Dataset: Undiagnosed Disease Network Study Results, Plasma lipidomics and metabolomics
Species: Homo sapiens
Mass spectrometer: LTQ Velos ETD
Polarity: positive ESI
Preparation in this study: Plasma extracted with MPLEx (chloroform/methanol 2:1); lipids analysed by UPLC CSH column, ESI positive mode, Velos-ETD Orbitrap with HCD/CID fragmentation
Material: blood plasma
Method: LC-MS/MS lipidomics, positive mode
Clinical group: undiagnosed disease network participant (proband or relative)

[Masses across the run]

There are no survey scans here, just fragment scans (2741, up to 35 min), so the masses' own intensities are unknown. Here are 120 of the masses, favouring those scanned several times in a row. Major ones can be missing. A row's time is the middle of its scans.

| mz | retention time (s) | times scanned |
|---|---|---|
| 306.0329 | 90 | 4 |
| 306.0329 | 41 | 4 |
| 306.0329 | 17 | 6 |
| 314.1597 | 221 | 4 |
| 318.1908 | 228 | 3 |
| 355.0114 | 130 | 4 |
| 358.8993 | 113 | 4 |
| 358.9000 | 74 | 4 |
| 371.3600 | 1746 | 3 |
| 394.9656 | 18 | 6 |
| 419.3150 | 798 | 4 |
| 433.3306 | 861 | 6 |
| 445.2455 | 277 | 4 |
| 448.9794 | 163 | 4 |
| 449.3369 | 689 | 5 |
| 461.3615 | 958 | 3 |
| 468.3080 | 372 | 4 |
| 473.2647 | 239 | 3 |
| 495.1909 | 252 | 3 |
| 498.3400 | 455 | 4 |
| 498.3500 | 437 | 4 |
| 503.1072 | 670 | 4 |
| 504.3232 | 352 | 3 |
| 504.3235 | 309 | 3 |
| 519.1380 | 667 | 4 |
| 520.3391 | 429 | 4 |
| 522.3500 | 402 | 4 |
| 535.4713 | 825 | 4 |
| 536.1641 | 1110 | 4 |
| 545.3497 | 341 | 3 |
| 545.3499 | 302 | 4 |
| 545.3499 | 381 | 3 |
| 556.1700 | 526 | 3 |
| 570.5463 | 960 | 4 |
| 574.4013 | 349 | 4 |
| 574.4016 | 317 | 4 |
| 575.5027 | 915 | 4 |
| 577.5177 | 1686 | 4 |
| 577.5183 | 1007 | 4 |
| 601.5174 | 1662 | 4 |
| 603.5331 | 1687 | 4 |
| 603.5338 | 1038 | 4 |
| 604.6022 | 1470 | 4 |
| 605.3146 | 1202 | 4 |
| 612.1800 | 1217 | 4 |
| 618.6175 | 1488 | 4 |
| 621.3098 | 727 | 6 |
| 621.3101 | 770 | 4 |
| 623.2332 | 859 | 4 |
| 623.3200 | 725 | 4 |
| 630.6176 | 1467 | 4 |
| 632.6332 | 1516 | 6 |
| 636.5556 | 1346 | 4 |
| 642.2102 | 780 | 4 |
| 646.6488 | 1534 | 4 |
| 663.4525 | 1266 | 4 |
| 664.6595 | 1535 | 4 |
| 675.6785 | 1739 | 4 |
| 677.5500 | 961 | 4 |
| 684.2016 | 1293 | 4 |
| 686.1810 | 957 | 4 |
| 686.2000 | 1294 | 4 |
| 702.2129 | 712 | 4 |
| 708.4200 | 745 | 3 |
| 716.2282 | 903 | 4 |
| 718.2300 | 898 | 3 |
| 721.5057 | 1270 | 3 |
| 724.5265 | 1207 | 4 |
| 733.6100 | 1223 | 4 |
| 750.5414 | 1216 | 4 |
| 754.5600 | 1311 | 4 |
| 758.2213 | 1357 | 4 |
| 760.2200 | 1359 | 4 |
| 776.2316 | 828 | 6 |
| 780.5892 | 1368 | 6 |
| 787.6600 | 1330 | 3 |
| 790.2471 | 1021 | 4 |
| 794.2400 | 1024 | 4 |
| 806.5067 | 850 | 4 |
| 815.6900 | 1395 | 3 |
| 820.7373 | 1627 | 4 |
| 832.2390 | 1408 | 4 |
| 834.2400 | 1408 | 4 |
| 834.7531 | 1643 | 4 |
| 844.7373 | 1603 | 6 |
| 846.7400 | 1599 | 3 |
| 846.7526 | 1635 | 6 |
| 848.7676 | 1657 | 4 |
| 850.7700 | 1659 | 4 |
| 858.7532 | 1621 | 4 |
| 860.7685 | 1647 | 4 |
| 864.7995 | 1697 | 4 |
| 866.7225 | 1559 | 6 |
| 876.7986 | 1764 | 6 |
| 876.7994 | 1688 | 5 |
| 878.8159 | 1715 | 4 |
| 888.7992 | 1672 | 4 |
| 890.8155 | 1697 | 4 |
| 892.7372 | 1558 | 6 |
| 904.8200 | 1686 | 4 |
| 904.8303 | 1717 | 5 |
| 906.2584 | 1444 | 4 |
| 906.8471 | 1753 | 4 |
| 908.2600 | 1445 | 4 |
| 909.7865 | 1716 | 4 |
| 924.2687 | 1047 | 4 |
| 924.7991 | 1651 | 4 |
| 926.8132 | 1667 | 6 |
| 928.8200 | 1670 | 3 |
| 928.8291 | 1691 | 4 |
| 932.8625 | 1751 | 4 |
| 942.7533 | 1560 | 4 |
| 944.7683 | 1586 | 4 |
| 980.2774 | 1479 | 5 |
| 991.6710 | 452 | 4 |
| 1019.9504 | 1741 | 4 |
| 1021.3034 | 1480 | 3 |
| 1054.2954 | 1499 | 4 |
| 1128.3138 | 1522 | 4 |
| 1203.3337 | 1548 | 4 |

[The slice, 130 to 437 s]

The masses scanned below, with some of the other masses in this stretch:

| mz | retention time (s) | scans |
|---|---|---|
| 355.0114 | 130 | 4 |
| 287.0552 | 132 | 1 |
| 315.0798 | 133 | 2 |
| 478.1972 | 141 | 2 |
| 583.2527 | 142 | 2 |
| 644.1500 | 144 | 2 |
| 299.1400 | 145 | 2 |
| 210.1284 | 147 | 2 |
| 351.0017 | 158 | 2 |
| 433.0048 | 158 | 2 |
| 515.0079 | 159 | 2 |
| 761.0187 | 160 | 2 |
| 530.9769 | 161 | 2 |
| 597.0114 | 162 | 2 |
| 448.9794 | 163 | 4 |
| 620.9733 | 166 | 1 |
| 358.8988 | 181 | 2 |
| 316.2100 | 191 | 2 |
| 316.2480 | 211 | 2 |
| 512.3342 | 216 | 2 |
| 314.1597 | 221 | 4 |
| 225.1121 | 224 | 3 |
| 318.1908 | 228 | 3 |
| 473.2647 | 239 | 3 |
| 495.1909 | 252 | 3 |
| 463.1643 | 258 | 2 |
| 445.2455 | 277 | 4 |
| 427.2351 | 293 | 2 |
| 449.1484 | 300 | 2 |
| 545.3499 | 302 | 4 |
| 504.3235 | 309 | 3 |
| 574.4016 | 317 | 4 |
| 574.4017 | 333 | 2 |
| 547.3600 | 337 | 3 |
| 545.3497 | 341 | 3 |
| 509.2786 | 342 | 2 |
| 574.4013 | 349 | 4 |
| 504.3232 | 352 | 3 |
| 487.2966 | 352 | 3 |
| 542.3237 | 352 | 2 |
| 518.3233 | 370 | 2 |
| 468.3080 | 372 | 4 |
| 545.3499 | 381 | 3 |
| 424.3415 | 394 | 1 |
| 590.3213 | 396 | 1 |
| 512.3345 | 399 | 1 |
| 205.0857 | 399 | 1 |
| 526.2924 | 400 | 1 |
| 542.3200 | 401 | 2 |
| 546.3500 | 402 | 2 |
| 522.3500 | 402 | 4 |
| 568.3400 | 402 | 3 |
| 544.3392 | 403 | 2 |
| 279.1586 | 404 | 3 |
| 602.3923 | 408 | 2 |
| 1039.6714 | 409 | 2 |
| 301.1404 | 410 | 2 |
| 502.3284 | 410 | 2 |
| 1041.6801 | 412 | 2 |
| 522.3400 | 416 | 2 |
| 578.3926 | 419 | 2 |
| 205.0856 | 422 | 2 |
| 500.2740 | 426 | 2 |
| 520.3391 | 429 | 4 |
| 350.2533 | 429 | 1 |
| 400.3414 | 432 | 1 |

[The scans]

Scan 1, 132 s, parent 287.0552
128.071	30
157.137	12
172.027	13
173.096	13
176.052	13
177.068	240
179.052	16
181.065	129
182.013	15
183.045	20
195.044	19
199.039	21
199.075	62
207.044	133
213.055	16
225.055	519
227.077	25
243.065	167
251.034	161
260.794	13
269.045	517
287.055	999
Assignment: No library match. Candidate ion formulas, none certain: C13H13ClN2NaO2+ 0.19. Precursor loses H2O to 269.045, 2 H2O to 251.034, CO2 to 243.065. By mass alone: 128.071 C6H10NO2+.

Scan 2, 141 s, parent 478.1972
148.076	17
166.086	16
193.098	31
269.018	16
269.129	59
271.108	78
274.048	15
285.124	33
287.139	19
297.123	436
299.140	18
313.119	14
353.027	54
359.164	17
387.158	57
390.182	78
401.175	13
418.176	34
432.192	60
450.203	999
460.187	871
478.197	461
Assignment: Composition C26H28N3O6+; not identified further. (p = 1.00). Class: Tetrapyrroles and derivatives.
Chance of each structure for C26H27N3O6 [M+H]+:
- C=CC1=C(C)C(=O)N=C1C=c1[nH]c(=Cc2[nH]c(C=O)c(C)c2CCC(=O)O)c(CCC(=O)O)c1C (in silico) (0.06)
- C=CC1=C(C)C(C=c2[nH]c(=Cc3[nH]c(C=O)c(C)c3CCC(=O)O)c(CCC(=O)O)c2C)=NC1=O (in silico) (0.06)
- something else (0.88)
Peak assignments:
- 478.197 C26H28N3O6+ precursor
- 460.187 C26H26N3O5+
- 450.203 C25H28N3O5+
- 432.192 C25H26N3O4+
- 390.182 C23H24N3O3+
- 387.158 C25H23O4+
- 297.123 C17H17N2O3+
- 271.108 C15H15N2O3+
- 269.129 C16H17N2O2+

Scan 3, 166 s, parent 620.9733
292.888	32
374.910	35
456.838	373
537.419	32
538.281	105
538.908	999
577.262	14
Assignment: Reads as inorganic or metal-containing ion. (p = 0.65)

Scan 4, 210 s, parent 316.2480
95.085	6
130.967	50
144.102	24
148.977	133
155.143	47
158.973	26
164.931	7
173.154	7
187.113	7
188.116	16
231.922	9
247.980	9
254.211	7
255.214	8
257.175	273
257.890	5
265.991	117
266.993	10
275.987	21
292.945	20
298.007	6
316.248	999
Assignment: Composition C17H34NO4+; not identified further. (p = 1.00). Class: Fatty Acyls.
Peak assignments:
- 316.248 C17H34NO4+ precursor
- 257.175 C14H25O4+
- 155.143 C10H19O+
- 144.102 C7H14NO2+

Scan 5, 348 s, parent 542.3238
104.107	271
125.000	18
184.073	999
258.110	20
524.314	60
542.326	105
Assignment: Level 3: LPC 20:5 | C28H48NO7P | [M+H]+. The chain is known only by its carbons and double bonds.
Peak assignments:
- 542.326 C28H49NO7P+ precursor
- 524.314 C28H47NO6P+
- 184.073 C5H15NO4P+
- 104.107 C5H14NO+

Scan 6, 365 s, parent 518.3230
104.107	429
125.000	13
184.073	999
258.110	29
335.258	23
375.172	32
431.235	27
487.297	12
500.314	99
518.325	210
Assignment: lysophosphatidylcholine; LPC 18:3; C26H48NO7P; [M+H]+.
Peak assignments:
- 518.325 C26H49NO7P+ precursor
- 500.314 C26H47NO6P+
- 184.073 C5H15NO4P+
- 104.107 C5H14NO+

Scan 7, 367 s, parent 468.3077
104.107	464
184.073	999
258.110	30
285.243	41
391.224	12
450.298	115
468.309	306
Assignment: Level 3: LPC 14:0 | C22H46NO7P | [M+H]+.
Peak assignments:
- 468.309 C22H47NO7P+ precursor
- 450.298 C22H45NO6P+
- 285.243 C17H33O3+
- 184.073 C5H15NO4P+
- 104.107 C5H14NO+

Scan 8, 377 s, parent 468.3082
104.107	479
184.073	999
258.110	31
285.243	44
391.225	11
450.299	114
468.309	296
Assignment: Lipid: LPC 14:0 (C22H46NO7P, [M+H]+). The spectrum gives chain length, not branching or attachment site.
Peak assignments:
- 468.309 C22H47NO7P+ precursor
- 450.299 C22H45NO6P+
- 285.243 C17H33O3+
- 184.073 C5H15NO4P+
- 104.107 C5H14NO+

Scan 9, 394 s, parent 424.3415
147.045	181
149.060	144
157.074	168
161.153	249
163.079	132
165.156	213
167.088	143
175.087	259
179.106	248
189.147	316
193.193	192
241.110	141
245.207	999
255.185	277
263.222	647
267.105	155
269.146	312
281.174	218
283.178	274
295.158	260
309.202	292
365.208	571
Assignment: Ion formula probably C25H46NO4+. This scan alone may not settle the call. Some main peaks are unassigned, so the spectrum may be mixed.

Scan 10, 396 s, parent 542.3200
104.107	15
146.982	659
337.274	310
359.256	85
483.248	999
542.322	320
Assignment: Ion C26H50NNaO7P+, likely [M+Na]+ of C26H50NO7P; structure open. (p = 0.96). Class: Glycerophospholipids.
Peak assignments:
- 542.322 C26H50NNaO7P+ precursor
- 483.248 C23H41NaO7P+
- 359.256 C21H36NaO3+
- 337.274 C21H37O3+
- 146.982 C2H5NaO4P+

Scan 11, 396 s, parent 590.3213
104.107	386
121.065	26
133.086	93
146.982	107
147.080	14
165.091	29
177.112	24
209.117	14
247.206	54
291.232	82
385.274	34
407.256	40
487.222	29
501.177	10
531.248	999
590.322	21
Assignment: Tentatively the lipid LPC 22:6 (C30H50NO7P, [M+Na]+). (p = 0.64).
Peak assignments:
- 590.322 C30H50NNaO7P+ precursor
- 531.248 C27H41NaO7P+
- 291.232 C19H31O2+
- 247.206 C17H27O+
- 146.982 C2H5NaO4P+
- 104.107 C5H14NO+

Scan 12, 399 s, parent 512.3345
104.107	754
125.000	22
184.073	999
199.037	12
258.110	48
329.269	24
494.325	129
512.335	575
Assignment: Tentatively the lipid LPC 16:0;O (C24H50NO8P, [M+H]+). (p = 0.97).
Peak assignments:
- 512.335 C24H51NO8P+ precursor
- 494.325 C24H49NO7P+
- 258.110 C8H21NO6P+
- 184.073 C5H15NO4P+
- 104.107 C5H14NO+

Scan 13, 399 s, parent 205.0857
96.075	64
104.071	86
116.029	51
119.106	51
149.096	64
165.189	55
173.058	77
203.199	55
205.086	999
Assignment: Composition C12H13O3+; not identified further. This scan alone may not settle the call.

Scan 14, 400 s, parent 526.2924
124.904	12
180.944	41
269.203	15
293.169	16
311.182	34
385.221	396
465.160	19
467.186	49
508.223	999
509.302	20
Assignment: Ion formula probably C27H45NO7P+. This scan alone may not settle the call. Some main peaks are unassigned, so the spectrum may be mixed.

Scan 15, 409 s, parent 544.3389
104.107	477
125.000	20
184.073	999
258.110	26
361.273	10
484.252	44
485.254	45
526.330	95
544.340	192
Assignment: lysophosphatidylcholine; LPC 20:4; C28H50NO7P; [M+H]+. Double-bond position and branching are not determined.
Peak assignments:
- 544.340 C28H51NO7P+ precursor
- 526.330 C28H49NO6P+
- 184.073 C5H15NO4P+
- 104.107 C5H14NO+

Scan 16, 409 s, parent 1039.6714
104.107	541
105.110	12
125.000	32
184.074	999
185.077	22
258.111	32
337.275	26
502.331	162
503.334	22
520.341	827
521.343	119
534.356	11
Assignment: Ion formula probably C52H101N2O14P2+. (p = 0.84). Class: Glycerophospholipids.
Peak assignments:
- 184.074 C5H15NO4P+
- 104.107 C5H14NO+

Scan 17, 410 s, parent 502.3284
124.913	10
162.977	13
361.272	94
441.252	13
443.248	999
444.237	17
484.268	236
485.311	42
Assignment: Ion formula probably C26H49NO6P+. This scan alone may not settle the call. Some main peaks are unassigned, so the spectrum may be mixed.

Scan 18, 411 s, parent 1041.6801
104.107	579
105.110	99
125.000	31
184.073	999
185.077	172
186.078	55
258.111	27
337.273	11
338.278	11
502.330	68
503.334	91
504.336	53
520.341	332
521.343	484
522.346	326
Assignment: Ion formula probably C52H101N2O14P2+. The selected precursor is its M+2 isotope peak. (p = 0.66)

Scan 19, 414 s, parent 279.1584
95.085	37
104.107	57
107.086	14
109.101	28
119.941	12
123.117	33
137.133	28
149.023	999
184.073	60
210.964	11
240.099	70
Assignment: [M+H]+ of C16H22O4; a weak lead is Dibutyl phthalate, CCCCOC(=O)c1ccccc1C(=O)OCCCC or something close to it. (p = 0.51). Class: Benzene and substituted derivatives.
Peak assignments:
- 149.023 C8H5O3+

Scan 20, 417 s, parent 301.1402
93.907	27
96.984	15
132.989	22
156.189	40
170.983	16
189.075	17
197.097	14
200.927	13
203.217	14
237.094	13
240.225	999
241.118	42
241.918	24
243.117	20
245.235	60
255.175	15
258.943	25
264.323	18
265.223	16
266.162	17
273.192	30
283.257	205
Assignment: Composition C16H22NaO4+; not identified further. Another ion of the same compound would help confirm this. Some main peaks are unassigned, so the spectrum may be mixed.

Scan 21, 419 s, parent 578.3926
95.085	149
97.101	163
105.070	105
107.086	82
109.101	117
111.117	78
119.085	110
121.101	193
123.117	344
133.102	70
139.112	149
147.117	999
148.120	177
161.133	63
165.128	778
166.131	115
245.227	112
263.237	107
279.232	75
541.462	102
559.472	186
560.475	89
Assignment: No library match. No confident formula. By mass alone: 165.128 C11H17O+, 161.133 C12H17+, 147.117 C11H15+, 139.112 C9H15O+, 133.102 C10H13+, 123.117 C9H15+, 121.101 C9H13+, 119.085 C9H11+, 111.117 C8H15+, 109.101 C8H13+, 107.086 C8H11+, 105.070 C8H9+, 97.101 C7H13+, 95.085 C7H11+.

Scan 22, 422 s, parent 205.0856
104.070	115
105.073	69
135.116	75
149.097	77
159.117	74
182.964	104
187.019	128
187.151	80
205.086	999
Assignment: Ion formula probably C12H13O3+. This scan alone may not settle the call.

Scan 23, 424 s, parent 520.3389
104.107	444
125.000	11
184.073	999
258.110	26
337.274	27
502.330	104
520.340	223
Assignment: lysophosphatidylcholine; LPC 18:2; C26H50NO7P; [M+H]+.
Peak assignments:
- 520.340 C26H51NO7P+ precursor
- 502.330 C26H49NO6P+
- 184.073 C5H15NO4P+
- 104.107 C5H14NO+

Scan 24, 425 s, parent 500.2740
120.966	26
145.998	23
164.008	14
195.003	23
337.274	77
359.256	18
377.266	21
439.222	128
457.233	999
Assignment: Tentatively the lipid LPE 18:2 (C23H44NO7P, [M+Na]+). (p = 0.53).
Peak assignments:
- 457.233 C21H39NaO7P+
- 439.222 C21H37NaO6P+
- 337.274 C21H37O3+

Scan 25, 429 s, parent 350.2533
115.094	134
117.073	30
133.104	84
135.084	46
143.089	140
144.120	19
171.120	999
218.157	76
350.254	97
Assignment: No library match. Candidate ion formulas, none certain: C18H40NOS2+ 0.13.

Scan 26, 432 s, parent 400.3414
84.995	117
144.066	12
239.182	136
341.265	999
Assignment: Composition C23H46NO4+; not identified further. Some main peaks are unassigned, so the spectrum may be mixed.

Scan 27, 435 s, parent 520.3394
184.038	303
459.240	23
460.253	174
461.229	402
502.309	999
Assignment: Composition C26H51NO7P+; not identified further. This scan alone may not settle the call.

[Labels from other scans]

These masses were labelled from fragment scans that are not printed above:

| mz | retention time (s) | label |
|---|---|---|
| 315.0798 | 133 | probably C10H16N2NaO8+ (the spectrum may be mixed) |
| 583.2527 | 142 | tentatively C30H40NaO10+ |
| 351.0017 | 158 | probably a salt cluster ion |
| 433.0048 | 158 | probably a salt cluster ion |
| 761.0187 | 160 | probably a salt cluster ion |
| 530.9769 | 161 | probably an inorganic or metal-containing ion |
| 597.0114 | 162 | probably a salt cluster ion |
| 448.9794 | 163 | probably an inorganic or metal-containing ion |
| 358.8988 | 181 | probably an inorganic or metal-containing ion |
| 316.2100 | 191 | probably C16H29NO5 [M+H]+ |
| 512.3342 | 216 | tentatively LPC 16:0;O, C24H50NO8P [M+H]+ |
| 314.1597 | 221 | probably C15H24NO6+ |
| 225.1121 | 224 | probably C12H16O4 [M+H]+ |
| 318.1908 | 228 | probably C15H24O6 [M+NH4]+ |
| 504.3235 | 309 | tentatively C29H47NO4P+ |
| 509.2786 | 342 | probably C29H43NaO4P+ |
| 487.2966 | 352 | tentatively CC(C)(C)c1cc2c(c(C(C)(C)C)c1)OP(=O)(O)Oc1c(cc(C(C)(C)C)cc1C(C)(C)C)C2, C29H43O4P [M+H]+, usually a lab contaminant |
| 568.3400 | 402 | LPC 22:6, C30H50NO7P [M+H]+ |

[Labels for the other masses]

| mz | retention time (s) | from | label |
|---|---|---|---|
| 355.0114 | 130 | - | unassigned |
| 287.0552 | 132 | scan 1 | unassigned |
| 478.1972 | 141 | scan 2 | C26H28N3O6+ |
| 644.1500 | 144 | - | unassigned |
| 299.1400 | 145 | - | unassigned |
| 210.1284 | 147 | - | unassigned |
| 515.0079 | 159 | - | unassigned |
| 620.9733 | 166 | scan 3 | probably an inorganic or metal-containing ion |
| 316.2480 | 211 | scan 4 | C17H34NO4+ |
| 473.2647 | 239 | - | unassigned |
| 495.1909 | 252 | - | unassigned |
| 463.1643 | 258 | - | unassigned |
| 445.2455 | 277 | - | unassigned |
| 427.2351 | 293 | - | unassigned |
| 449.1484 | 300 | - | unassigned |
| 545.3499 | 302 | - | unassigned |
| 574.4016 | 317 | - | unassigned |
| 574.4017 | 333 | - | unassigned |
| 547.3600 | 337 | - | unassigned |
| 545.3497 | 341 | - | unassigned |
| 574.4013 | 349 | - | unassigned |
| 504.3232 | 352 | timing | probably [M+NH4]+ of the molecule that gives 487.2966 (C29H43O4P), usually a lab contaminant |
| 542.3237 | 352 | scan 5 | LPC 20:5, C28H48NO7P [M+H]+ |
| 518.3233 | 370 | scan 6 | LPC 18:3, C26H48NO7P [M+H]+ |
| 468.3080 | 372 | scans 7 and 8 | LPC 14:0, C22H46NO7P [M+H]+ |
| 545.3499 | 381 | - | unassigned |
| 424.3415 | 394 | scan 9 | tentatively C25H46NO4+ (the spectrum may be mixed) |
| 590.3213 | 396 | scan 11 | tentatively LPC 22:6, C30H50NO7P [M+Na]+ |
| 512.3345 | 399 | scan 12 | tentatively LPC 16:0;O, C24H50NO8P [M+H]+ |
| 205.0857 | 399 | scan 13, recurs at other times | probably C12H13O3+ (perhaps background, or a peak's tail) |
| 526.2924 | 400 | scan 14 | tentatively C27H45NO7P+ (the spectrum may be mixed) |
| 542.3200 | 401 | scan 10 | probably C26H50NO7P [M+Na]+ |
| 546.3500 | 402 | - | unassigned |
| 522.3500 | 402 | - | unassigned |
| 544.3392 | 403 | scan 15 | LPC 20:4, C28H50NO7P [M+H]+ |
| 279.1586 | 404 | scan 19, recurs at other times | tentatively Dibutyl phthalate or an isomer, C16H22O4 [M+H]+, usually a lab contaminant (perhaps background, or a peak's tail) |
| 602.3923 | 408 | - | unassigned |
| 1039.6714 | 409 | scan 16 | tentatively C52H101N2O14P2+ |
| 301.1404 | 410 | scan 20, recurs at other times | probably C16H22NaO4+ (the spectrum may be mixed) (perhaps background, or a peak's tail) |
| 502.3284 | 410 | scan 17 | tentatively C26H49NO6P+ (the spectrum may be mixed) |
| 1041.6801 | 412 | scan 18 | perhaps an isotope peak of C52H101N2O14P2+ |
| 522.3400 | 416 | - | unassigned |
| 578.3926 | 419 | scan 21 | unassigned |
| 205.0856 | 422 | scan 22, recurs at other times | tentatively C12H13O3+ (perhaps background, or a peak's tail) |
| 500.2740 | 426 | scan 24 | tentatively LPE 18:2, C23H44NO7P [M+Na]+ |
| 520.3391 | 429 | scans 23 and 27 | LPC 18:2, C26H50NO7P [M+H]+ |
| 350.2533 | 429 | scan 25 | unassigned |
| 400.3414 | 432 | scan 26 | probably C23H46NO4+ (the spectrum may be mixed) |

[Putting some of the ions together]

- At 352 s, 2 masses probably come from one molecule, tentatively CC(C)(C)c1cc2c(c(C(C)(C)C)c1)OP(=O)(O)Oc1c(cc(C(C)(C)C)cc1C(C)(C)C)C2 (C29H43O4P), usually a lab contaminant: 487.2966 [M+H]+ and 504.3232 [M+NH4]+.